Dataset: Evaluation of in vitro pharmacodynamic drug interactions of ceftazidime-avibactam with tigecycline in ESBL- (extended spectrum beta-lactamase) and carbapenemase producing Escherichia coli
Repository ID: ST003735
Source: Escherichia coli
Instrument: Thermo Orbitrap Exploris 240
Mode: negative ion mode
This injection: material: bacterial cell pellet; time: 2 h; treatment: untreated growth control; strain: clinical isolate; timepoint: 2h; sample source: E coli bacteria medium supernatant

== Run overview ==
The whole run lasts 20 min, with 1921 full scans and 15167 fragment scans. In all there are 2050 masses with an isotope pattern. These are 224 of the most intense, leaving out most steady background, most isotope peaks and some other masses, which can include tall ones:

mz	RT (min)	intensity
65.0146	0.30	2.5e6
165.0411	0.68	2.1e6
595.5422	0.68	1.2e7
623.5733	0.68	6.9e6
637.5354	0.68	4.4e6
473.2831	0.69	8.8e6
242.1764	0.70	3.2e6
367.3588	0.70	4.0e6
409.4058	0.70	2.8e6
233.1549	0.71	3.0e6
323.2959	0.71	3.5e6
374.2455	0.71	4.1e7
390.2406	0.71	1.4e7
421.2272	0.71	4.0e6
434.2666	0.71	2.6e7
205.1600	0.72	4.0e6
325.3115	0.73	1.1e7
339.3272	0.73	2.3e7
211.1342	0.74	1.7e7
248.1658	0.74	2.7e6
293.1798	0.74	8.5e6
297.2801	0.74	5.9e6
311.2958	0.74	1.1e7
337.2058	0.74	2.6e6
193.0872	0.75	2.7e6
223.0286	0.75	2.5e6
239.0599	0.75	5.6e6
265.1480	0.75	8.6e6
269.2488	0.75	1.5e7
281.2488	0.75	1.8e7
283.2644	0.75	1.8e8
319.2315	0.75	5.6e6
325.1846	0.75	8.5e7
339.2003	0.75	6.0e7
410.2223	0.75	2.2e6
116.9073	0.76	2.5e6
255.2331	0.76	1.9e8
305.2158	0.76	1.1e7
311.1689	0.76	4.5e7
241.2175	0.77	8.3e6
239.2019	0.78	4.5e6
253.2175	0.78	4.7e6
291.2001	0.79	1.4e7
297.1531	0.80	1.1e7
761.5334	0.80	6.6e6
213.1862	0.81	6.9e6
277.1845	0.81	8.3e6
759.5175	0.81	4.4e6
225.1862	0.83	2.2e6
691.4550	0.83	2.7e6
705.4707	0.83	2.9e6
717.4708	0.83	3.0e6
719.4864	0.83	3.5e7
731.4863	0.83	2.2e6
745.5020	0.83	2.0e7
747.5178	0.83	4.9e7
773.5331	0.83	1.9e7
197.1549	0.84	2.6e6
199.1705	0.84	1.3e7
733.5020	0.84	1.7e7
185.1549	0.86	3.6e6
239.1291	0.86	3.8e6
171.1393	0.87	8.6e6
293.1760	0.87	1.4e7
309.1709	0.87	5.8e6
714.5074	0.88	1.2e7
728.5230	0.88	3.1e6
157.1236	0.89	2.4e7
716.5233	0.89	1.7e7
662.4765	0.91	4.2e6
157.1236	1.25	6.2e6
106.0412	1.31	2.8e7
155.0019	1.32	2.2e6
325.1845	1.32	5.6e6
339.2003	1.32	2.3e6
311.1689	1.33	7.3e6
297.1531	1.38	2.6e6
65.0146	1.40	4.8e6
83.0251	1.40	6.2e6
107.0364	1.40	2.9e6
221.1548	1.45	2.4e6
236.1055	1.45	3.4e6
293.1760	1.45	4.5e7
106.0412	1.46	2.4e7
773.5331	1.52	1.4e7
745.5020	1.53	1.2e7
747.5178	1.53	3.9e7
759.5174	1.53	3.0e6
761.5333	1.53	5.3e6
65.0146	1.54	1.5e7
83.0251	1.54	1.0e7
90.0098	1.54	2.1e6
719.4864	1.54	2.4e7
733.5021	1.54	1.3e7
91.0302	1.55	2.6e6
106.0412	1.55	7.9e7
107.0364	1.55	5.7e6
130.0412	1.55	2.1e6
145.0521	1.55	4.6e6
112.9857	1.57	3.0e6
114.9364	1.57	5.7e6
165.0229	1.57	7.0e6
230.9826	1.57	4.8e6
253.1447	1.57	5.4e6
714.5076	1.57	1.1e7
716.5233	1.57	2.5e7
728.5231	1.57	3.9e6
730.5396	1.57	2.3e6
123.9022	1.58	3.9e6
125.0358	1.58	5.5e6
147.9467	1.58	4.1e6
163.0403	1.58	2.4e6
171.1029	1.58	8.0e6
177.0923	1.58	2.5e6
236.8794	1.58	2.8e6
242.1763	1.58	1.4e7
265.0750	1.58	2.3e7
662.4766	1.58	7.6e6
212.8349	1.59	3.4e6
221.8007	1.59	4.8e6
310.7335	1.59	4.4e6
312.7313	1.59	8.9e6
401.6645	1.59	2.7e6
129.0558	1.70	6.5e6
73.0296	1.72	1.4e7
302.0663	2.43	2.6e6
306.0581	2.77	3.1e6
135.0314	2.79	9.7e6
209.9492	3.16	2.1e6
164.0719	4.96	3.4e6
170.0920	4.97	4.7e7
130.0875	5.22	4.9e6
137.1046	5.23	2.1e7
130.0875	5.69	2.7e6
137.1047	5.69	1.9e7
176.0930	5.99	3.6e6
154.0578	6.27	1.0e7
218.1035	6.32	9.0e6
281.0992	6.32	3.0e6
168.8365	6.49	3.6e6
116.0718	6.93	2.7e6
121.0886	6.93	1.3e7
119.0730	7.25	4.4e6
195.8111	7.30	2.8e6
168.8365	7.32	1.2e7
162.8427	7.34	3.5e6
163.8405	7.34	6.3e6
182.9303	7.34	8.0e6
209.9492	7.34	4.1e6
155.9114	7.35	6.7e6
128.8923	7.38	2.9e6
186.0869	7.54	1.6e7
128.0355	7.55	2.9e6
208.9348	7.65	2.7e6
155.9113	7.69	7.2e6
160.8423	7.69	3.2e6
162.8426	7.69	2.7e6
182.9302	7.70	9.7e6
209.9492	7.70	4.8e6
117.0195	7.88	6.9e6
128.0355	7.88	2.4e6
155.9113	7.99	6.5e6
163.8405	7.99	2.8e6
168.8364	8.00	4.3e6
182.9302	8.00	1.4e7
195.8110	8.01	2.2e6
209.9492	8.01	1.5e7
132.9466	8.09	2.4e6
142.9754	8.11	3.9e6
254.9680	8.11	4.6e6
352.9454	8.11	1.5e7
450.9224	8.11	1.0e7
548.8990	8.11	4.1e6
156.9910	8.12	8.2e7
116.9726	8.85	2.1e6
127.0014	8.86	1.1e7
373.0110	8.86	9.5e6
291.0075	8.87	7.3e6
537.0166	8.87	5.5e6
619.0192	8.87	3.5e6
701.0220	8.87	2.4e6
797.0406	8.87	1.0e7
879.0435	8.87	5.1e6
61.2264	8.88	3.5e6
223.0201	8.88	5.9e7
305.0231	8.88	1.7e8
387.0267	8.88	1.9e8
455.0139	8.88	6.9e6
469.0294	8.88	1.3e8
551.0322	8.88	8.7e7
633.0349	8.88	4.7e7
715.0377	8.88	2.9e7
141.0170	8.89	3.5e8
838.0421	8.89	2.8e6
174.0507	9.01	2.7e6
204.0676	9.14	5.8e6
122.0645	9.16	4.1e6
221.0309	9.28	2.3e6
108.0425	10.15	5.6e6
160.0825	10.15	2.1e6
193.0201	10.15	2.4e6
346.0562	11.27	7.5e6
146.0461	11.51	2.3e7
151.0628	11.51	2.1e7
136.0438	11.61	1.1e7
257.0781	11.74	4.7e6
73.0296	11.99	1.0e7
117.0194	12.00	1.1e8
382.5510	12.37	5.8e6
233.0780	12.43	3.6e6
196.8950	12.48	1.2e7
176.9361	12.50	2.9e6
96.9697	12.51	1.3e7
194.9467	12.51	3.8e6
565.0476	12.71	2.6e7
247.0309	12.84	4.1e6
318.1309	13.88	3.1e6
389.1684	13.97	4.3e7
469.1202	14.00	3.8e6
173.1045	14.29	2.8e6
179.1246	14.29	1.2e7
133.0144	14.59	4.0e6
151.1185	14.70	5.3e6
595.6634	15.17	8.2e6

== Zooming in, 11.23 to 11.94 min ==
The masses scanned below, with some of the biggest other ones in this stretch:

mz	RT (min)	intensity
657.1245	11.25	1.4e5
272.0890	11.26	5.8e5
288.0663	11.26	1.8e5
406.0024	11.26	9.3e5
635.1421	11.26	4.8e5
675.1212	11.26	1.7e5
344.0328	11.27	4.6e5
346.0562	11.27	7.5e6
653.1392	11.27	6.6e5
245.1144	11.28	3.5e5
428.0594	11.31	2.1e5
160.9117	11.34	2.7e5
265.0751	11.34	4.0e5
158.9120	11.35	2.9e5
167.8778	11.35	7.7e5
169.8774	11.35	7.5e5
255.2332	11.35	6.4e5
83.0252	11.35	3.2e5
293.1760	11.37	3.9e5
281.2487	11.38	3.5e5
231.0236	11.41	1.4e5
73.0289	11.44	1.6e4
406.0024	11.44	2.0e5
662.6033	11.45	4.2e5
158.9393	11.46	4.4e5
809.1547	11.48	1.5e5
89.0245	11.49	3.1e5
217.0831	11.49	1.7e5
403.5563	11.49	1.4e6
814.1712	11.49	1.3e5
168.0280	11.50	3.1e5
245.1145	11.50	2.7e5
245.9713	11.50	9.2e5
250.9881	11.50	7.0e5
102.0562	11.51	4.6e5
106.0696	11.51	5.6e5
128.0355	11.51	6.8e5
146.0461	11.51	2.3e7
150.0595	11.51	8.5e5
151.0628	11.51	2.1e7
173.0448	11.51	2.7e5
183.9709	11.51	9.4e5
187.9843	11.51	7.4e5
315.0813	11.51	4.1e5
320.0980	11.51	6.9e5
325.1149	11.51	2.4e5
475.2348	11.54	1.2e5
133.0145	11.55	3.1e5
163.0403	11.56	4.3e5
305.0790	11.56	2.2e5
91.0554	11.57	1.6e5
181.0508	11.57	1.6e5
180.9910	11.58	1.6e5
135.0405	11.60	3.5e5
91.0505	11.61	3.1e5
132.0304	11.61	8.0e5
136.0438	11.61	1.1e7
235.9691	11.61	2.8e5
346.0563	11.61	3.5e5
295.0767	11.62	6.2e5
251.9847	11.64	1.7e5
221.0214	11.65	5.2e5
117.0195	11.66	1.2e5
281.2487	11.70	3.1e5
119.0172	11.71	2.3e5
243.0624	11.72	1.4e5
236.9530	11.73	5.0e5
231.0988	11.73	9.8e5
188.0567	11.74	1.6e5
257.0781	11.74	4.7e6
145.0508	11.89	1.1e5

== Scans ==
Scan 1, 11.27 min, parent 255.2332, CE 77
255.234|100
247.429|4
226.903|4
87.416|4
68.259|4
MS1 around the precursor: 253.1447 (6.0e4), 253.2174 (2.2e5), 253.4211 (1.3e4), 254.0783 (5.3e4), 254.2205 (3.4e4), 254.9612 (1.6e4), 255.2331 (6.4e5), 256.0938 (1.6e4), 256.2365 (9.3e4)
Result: Best ion formula, uncertain: C16H31O2-. A better scan would help confirm this.

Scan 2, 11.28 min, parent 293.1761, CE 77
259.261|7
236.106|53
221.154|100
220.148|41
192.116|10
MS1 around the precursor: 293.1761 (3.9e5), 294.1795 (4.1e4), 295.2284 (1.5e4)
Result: Level 4: C17H25O4-.
Annotated peaks: m/z 192.116 C12H16O2-• | m/z 220.148 C14H20O2-• | m/z 221.154 C14H21O2- loss of C3H4O2 | m/z 236.106 C13H16O4-•

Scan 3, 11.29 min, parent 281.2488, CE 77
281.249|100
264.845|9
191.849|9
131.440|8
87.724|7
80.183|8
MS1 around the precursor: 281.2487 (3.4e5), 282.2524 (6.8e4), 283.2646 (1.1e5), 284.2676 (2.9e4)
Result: Best ion formula, uncertain: C18H33O2-. A better scan would help confirm this.

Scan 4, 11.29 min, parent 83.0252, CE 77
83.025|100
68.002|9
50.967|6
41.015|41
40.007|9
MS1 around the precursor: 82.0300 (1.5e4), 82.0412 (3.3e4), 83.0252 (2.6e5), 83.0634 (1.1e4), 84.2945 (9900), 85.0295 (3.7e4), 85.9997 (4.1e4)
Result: C3H3N2O-; most likely C3H4N2O as [M-H]-. No structure assigned.
Annotated peaks: m/z 68.002 C2N2O-• | m/z 83.025 precursor
Structure candidates for C3H4N2O [M-H]-, most likely first: N-cyanoacetamide, CC(=O)NC#N (0.43) | not listed (0.57)

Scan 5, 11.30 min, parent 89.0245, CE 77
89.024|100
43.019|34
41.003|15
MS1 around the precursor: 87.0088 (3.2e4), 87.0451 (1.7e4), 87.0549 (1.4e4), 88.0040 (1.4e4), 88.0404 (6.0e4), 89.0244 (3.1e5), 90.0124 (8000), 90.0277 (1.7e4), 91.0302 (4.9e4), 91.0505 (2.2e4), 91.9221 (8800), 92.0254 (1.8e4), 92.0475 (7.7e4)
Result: The ion is C3H5O3-.
Annotated peaks: m/z 41.003 C2HO- loss of CH4O2 | m/z 43.019 C2H3O- loss of CH2O2 | m/z 89.024 precursor

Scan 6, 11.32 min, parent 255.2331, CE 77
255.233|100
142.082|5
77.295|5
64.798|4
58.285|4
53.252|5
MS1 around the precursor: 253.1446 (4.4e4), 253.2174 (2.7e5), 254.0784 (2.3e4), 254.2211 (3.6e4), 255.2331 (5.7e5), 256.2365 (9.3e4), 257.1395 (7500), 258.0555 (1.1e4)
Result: Best ion formula, uncertain: C16H31O2-. A better scan would help confirm this.

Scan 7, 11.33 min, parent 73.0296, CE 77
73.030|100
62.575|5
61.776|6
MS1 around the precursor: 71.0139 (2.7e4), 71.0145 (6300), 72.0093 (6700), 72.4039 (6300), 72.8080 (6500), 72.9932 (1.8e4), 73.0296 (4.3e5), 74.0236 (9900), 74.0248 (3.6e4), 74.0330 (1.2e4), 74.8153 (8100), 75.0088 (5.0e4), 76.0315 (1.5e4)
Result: Best ion formula, uncertain: C3H5O2-. A better scan would help confirm this.

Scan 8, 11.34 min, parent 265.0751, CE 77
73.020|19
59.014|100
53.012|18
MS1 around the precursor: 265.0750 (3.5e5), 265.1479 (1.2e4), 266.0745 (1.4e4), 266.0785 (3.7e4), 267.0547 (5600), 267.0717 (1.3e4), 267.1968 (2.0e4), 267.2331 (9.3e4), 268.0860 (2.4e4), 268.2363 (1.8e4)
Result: Best ion formula, uncertain: C10H17O6S-.
Annotated peaks: m/z 59.014 C2H3O2-

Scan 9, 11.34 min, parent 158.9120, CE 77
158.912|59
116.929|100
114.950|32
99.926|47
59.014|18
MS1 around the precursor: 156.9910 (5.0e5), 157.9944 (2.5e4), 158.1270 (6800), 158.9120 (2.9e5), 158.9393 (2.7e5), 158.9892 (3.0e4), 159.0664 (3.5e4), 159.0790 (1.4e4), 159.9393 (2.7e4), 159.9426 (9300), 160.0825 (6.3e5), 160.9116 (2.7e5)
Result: Likely inorganic or metal-containing ion. The spectrum may be mixed.

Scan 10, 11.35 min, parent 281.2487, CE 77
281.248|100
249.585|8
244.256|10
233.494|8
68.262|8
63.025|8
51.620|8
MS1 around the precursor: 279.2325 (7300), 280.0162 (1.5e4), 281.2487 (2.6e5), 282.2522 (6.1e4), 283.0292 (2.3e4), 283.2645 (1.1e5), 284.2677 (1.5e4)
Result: The ion is C18H33O2-. A better scan would help confirm this.

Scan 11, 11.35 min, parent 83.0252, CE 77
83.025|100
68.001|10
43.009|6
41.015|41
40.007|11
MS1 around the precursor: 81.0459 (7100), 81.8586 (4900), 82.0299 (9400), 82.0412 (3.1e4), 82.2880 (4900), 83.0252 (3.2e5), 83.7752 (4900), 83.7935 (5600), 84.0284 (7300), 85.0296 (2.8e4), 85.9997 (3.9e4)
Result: C3H3N2O-; most likely C3H4N2O as [M-H]-. No structure assigned.
Annotated peaks: m/z 68.001 C2N2O-• | m/z 83.025 precursor
Structure candidates for C3H4N2O [M-H]-, most likely first: N-cyanoacetamide, CC(=O)NC#N (0.43) | not listed (0.57)

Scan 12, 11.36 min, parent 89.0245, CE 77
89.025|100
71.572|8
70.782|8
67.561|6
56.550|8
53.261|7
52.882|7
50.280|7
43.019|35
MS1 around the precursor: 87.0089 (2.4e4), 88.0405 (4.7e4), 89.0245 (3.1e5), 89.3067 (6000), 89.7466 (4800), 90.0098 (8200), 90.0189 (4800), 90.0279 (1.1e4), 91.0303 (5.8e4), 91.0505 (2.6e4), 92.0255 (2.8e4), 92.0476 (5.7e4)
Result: The ion is C3H5O3-. A better scan would help confirm this.

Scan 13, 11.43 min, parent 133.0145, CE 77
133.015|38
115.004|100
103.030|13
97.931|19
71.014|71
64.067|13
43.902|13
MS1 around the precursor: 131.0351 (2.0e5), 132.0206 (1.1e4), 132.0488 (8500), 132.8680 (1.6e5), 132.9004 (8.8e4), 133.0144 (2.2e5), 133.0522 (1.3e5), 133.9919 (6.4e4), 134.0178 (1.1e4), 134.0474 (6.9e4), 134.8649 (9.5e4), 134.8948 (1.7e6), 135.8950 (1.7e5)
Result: The ion is C4H5O5-.
Annotated peaks: m/z 71.014 C3H3O2- loss of CH2O3 | m/z 115.004 C4H3O4- loss of H2O | m/z 133.015 precursor

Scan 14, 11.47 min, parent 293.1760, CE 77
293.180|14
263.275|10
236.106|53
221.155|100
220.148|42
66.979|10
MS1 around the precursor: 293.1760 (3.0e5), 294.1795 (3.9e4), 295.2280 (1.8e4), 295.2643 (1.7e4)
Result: The ion is C17H25O4-. Likely class: Prenol lipids.
Annotated peaks: m/z 220.148 C14H20O2-• | m/z 221.155 C14H21O2- loss of C3H4O2 | m/z 236.106 C13H16O4-• | m/z 293.180 precursor

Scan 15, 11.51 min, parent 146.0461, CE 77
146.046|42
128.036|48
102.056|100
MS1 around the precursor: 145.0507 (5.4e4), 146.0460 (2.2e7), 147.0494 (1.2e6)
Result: glutamic acid, NC(CCC(=O)O)C(=O)O; C5H9NO4, [M-H]-. No standard was run. Likely class: Carboxylic acids and derivatives.
Annotated peaks: m/z 102.056 C4H8NO2- loss of CO2 | m/z 128.036 C5H6NO3- loss of H2O | m/z 146.046 precursor
Structure candidates for C5H9NO4 [M-H]-, most likely first: glutamic acid, NC(CCC(=O)O)C(=O)O (0.96) | not listed (0.04)

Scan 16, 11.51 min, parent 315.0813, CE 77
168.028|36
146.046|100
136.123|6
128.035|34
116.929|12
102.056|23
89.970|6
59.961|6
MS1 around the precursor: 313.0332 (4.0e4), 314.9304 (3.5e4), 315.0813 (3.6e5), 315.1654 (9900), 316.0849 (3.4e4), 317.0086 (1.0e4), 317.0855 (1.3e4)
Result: Elutes with scan 15, and the two masses fit one molecule, C5H9NO4, as [M-H]- there and [2M+Na-2H]- here. From this scan alone: Unknown.

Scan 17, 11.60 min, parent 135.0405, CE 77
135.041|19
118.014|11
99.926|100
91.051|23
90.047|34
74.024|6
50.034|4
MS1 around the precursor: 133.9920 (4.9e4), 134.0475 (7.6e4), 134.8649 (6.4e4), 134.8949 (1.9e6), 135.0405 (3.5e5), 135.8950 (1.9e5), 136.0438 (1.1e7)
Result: Unknown. The spectrum may be mixed.

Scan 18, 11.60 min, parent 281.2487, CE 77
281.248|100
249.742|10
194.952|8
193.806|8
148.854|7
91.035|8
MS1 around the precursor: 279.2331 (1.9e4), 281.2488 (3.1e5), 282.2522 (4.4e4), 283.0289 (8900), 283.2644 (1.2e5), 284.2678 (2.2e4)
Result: The ion is C18H33O2-.

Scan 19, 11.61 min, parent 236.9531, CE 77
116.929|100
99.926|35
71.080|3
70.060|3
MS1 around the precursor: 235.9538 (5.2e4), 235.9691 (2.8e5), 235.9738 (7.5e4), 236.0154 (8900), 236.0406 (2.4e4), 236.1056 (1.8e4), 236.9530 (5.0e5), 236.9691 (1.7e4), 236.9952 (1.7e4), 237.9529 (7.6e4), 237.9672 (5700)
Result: Likely inorganic or metal-containing ion. A better scan would help confirm this.

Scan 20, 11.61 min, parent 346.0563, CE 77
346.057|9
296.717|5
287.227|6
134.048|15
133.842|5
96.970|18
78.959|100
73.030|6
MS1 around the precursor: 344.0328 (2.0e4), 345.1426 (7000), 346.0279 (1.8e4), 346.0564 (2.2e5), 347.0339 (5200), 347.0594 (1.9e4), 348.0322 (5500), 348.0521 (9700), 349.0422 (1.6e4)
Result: [M-H]- of C10H14N5O7P, probably adenosine 5'-monophosphate, Nc1ncnc2c1ncn2C1OC(COP(=O)(O)O)C(O)C1O. Likely class: Purine nucleotides.
Annotated peaks: m/z 73.030 C3H5O2- | m/z 78.959 O3P- metaphosphate | m/z 96.970 H2O4P- dihydrogen phosphate | m/z 134.048 C5H4N5- deprotonated adenine | m/z 346.057 precursor
Structure candidates for C10H14N5O7P [M-H]-, most likely first: adenosine 5'-monophosphate, Nc1ncnc2c1ncn2C1OC(COP(=O)(O)O)C(O)C1O (0.84) | not listed (0.16)

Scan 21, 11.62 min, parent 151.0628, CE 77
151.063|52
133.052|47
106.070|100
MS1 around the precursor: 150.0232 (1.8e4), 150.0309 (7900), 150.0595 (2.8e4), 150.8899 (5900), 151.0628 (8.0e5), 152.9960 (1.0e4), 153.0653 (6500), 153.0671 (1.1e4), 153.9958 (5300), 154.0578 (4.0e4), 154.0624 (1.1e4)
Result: Best ion formula, uncertain: C6H7N4O-. Some main peaks are unassigned, so the spectrum may be mixed.

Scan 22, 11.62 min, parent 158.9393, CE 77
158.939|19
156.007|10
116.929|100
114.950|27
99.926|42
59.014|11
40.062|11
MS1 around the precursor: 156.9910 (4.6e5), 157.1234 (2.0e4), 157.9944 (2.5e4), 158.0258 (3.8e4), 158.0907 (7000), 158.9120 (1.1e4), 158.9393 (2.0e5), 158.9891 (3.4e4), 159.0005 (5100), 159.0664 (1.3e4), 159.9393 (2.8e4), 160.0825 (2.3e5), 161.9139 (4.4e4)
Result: Likely inorganic or metal-containing ion.

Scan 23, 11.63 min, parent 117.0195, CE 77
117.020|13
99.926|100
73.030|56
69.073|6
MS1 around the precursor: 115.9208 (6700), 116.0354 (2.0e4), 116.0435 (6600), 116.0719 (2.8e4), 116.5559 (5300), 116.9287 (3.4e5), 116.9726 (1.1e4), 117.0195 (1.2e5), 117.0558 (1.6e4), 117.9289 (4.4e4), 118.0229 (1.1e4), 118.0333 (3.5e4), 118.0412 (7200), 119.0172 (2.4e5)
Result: The ion is C4H5O4-. The spectrum may be mixed.

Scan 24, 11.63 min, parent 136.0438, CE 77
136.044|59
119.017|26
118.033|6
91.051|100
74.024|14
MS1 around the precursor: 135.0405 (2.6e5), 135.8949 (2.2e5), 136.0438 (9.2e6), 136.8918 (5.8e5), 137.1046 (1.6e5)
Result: Best ion formula, uncertain: C4H10NO2S-. Some main peaks are unassigned, so the spectrum may be mixed.

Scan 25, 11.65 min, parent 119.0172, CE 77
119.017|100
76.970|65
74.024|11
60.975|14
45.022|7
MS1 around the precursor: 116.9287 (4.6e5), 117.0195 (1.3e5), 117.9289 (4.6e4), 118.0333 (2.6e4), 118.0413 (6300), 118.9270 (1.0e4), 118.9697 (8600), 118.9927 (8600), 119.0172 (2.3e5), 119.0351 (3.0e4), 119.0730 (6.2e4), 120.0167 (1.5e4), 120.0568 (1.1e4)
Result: The ion is C4H7O2S-. A better scan would help confirm this.
Annotated peaks: m/z 60.975 CHOS- loss of C3H6O | m/z 76.970 CHO2S- loss of C3H6 | m/z 119.017 precursor
Structure candidates for C4H8O2S [M-H]-, most likely first: 3-(Methylthio)propionic acid, CSCCC(=O)O (0.23) | not listed (0.77)

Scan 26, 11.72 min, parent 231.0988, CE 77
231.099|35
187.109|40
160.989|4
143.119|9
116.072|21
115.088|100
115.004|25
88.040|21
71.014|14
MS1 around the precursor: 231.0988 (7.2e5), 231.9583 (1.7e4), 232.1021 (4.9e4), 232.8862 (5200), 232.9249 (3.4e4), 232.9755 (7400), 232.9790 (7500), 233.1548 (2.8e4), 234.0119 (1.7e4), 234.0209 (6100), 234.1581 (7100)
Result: The ion is C9H15N2O5-.
Annotated peaks: m/z 71.014 C3H3O2- | m/z 88.040 C3H6NO2- | m/z 115.004 C4H3O4- | m/z 115.088 C5H11N2O- | m/z 116.072 C5H10NO2- | m/z 143.119 C7H15N2O- loss of C2O4 | m/z 187.109 C8H15N2O3- loss of CO2 | m/z 231.099 precursor

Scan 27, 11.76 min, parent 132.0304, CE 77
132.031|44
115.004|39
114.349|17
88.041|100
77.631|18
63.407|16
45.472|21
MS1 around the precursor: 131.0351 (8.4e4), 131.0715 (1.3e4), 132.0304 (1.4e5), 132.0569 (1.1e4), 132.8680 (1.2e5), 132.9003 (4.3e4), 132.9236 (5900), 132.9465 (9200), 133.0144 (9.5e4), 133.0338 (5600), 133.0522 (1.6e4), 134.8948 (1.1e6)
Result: Aspartic acid, NC(CC(=O)O)C(=O)O; C4H7NO4, [M-H]-. No standard was run.
Annotated peaks: m/z 88.041 C3H6NO2- loss of CO2 | m/z 115.004 C4H3O4- loss of NH3 | m/z 132.031 precursor
Structure candidates for C4H7NO4 [M-H]-, most likely first: Aspartic acid, NC(CC(=O)O)C(=O)O (0.96) | not listed (0.04)

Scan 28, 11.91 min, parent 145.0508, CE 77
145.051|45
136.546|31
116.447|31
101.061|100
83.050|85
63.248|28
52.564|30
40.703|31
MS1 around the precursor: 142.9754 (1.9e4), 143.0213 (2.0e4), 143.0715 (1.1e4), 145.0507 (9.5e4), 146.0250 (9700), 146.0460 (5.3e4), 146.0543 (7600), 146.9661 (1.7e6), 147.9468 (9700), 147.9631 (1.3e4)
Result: The ion is C6H9O4-.
Annotated peaks: m/z 83.050 C5H7O- loss of CH2O3 | m/z 101.061 C5H9O2- loss of CO2 | m/z 145.051 precursor

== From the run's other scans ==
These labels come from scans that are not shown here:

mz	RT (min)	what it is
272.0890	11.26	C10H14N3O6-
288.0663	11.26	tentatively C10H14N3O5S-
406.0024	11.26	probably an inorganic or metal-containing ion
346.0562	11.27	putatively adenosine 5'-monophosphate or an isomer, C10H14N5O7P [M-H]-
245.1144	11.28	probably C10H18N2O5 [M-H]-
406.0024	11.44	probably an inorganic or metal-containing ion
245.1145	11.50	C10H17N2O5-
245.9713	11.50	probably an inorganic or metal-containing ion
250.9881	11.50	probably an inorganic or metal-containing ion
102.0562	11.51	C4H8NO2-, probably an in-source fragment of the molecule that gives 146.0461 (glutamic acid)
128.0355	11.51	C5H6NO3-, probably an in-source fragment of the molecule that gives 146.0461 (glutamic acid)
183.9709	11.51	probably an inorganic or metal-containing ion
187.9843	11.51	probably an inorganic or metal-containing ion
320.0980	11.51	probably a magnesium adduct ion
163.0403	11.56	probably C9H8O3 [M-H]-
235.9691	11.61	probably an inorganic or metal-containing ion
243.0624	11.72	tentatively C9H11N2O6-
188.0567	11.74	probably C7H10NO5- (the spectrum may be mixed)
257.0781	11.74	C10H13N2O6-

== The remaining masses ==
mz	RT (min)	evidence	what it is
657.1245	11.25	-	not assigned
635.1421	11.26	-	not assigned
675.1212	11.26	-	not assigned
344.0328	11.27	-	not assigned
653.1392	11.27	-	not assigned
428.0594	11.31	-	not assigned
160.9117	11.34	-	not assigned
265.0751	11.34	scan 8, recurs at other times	tentatively C10H17O6S- (perhaps background, or a peak's tail)
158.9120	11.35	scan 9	probably an inorganic or metal-containing ion
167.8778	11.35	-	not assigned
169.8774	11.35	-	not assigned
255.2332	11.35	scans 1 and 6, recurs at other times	tentatively C16H31O2- (perhaps background, or a peak's tail)
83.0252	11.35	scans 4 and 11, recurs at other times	probably C3H4N2O [M-H]- (perhaps background, or a peak's tail)
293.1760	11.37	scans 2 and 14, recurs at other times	C17H25O4- (perhaps background, or a peak's tail)
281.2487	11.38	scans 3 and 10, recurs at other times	tentatively C18H33O2- (perhaps background, or a peak's tail)
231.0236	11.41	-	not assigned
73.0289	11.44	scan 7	tentatively C3H5O2-
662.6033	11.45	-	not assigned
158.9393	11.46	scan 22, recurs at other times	probably an inorganic or metal-containing ion (perhaps background, or a peak's tail)
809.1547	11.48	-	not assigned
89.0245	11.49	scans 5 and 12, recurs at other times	C3H5O3- (perhaps background, or a peak's tail)
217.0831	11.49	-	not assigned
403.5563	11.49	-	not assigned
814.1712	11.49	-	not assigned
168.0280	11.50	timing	probably [M+Na-2H]- of the molecule that gives 146.0461 (glutamic acid)
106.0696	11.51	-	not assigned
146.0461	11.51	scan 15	glutamic acid, C5H9NO4 [M-H]-
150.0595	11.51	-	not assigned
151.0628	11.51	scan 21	tentatively C6H7N4O- (the spectrum may be mixed), which with 173.0448 and 325.1149 fits [M-H]- of C6H8N4O
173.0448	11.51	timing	probably [M+Na-2H]- of the molecule that gives 151.0628 (tentatively C6H8N4O)
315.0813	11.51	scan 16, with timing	probably [2M+Na-2H]- of the molecule that gives 146.0461 (glutamic acid)
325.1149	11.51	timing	probably [2M+Na-2H]- of the molecule that gives 151.0628 (tentatively C6H8N4O)
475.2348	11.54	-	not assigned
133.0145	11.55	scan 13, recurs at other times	C4H5O5- (perhaps background, or a peak's tail)
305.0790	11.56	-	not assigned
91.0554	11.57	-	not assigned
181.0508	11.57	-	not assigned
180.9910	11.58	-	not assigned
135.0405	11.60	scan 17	not assigned
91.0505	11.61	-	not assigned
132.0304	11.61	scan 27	Aspartic acid, C4H7NO4 [M-H]-
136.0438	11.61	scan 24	tentatively C4H10NO2S- (the spectrum may be mixed)
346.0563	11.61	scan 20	likely adenosine 5'-monophosphate, C10H14N5O7P [M-H]-
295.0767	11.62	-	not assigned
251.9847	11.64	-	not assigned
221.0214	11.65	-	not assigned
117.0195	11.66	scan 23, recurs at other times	probably C4H5O4- (the spectrum may be mixed) (perhaps background, or a peak's tail)
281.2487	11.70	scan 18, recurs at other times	probably C18H33O2- (perhaps background, or a peak's tail)
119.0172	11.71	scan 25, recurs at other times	probably C4H7O2S- (perhaps background, or a peak's tail)
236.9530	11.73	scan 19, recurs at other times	probably an inorganic or metal-containing ion (perhaps background, or a peak's tail)
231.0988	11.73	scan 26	C9H15N2O5-
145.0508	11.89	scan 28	C6H9O4-

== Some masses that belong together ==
- At 11.51 min, 5 masses probably come from one molecule, glutamic acid (C5H9NO4): 146.0461 [M-H]-, 168.0280 [M+Na-2H]-, 315.0813 [2M+Na-2H]-, 102.0562 fragment and 128.0355 fragment.
- At 11.51 min, 3 masses probably come from one molecule, C6H8N4O: 151.0628 [M-H]-, 173.0448 [M+Na-2H]- and 325.1149 [2M+Na-2H]-.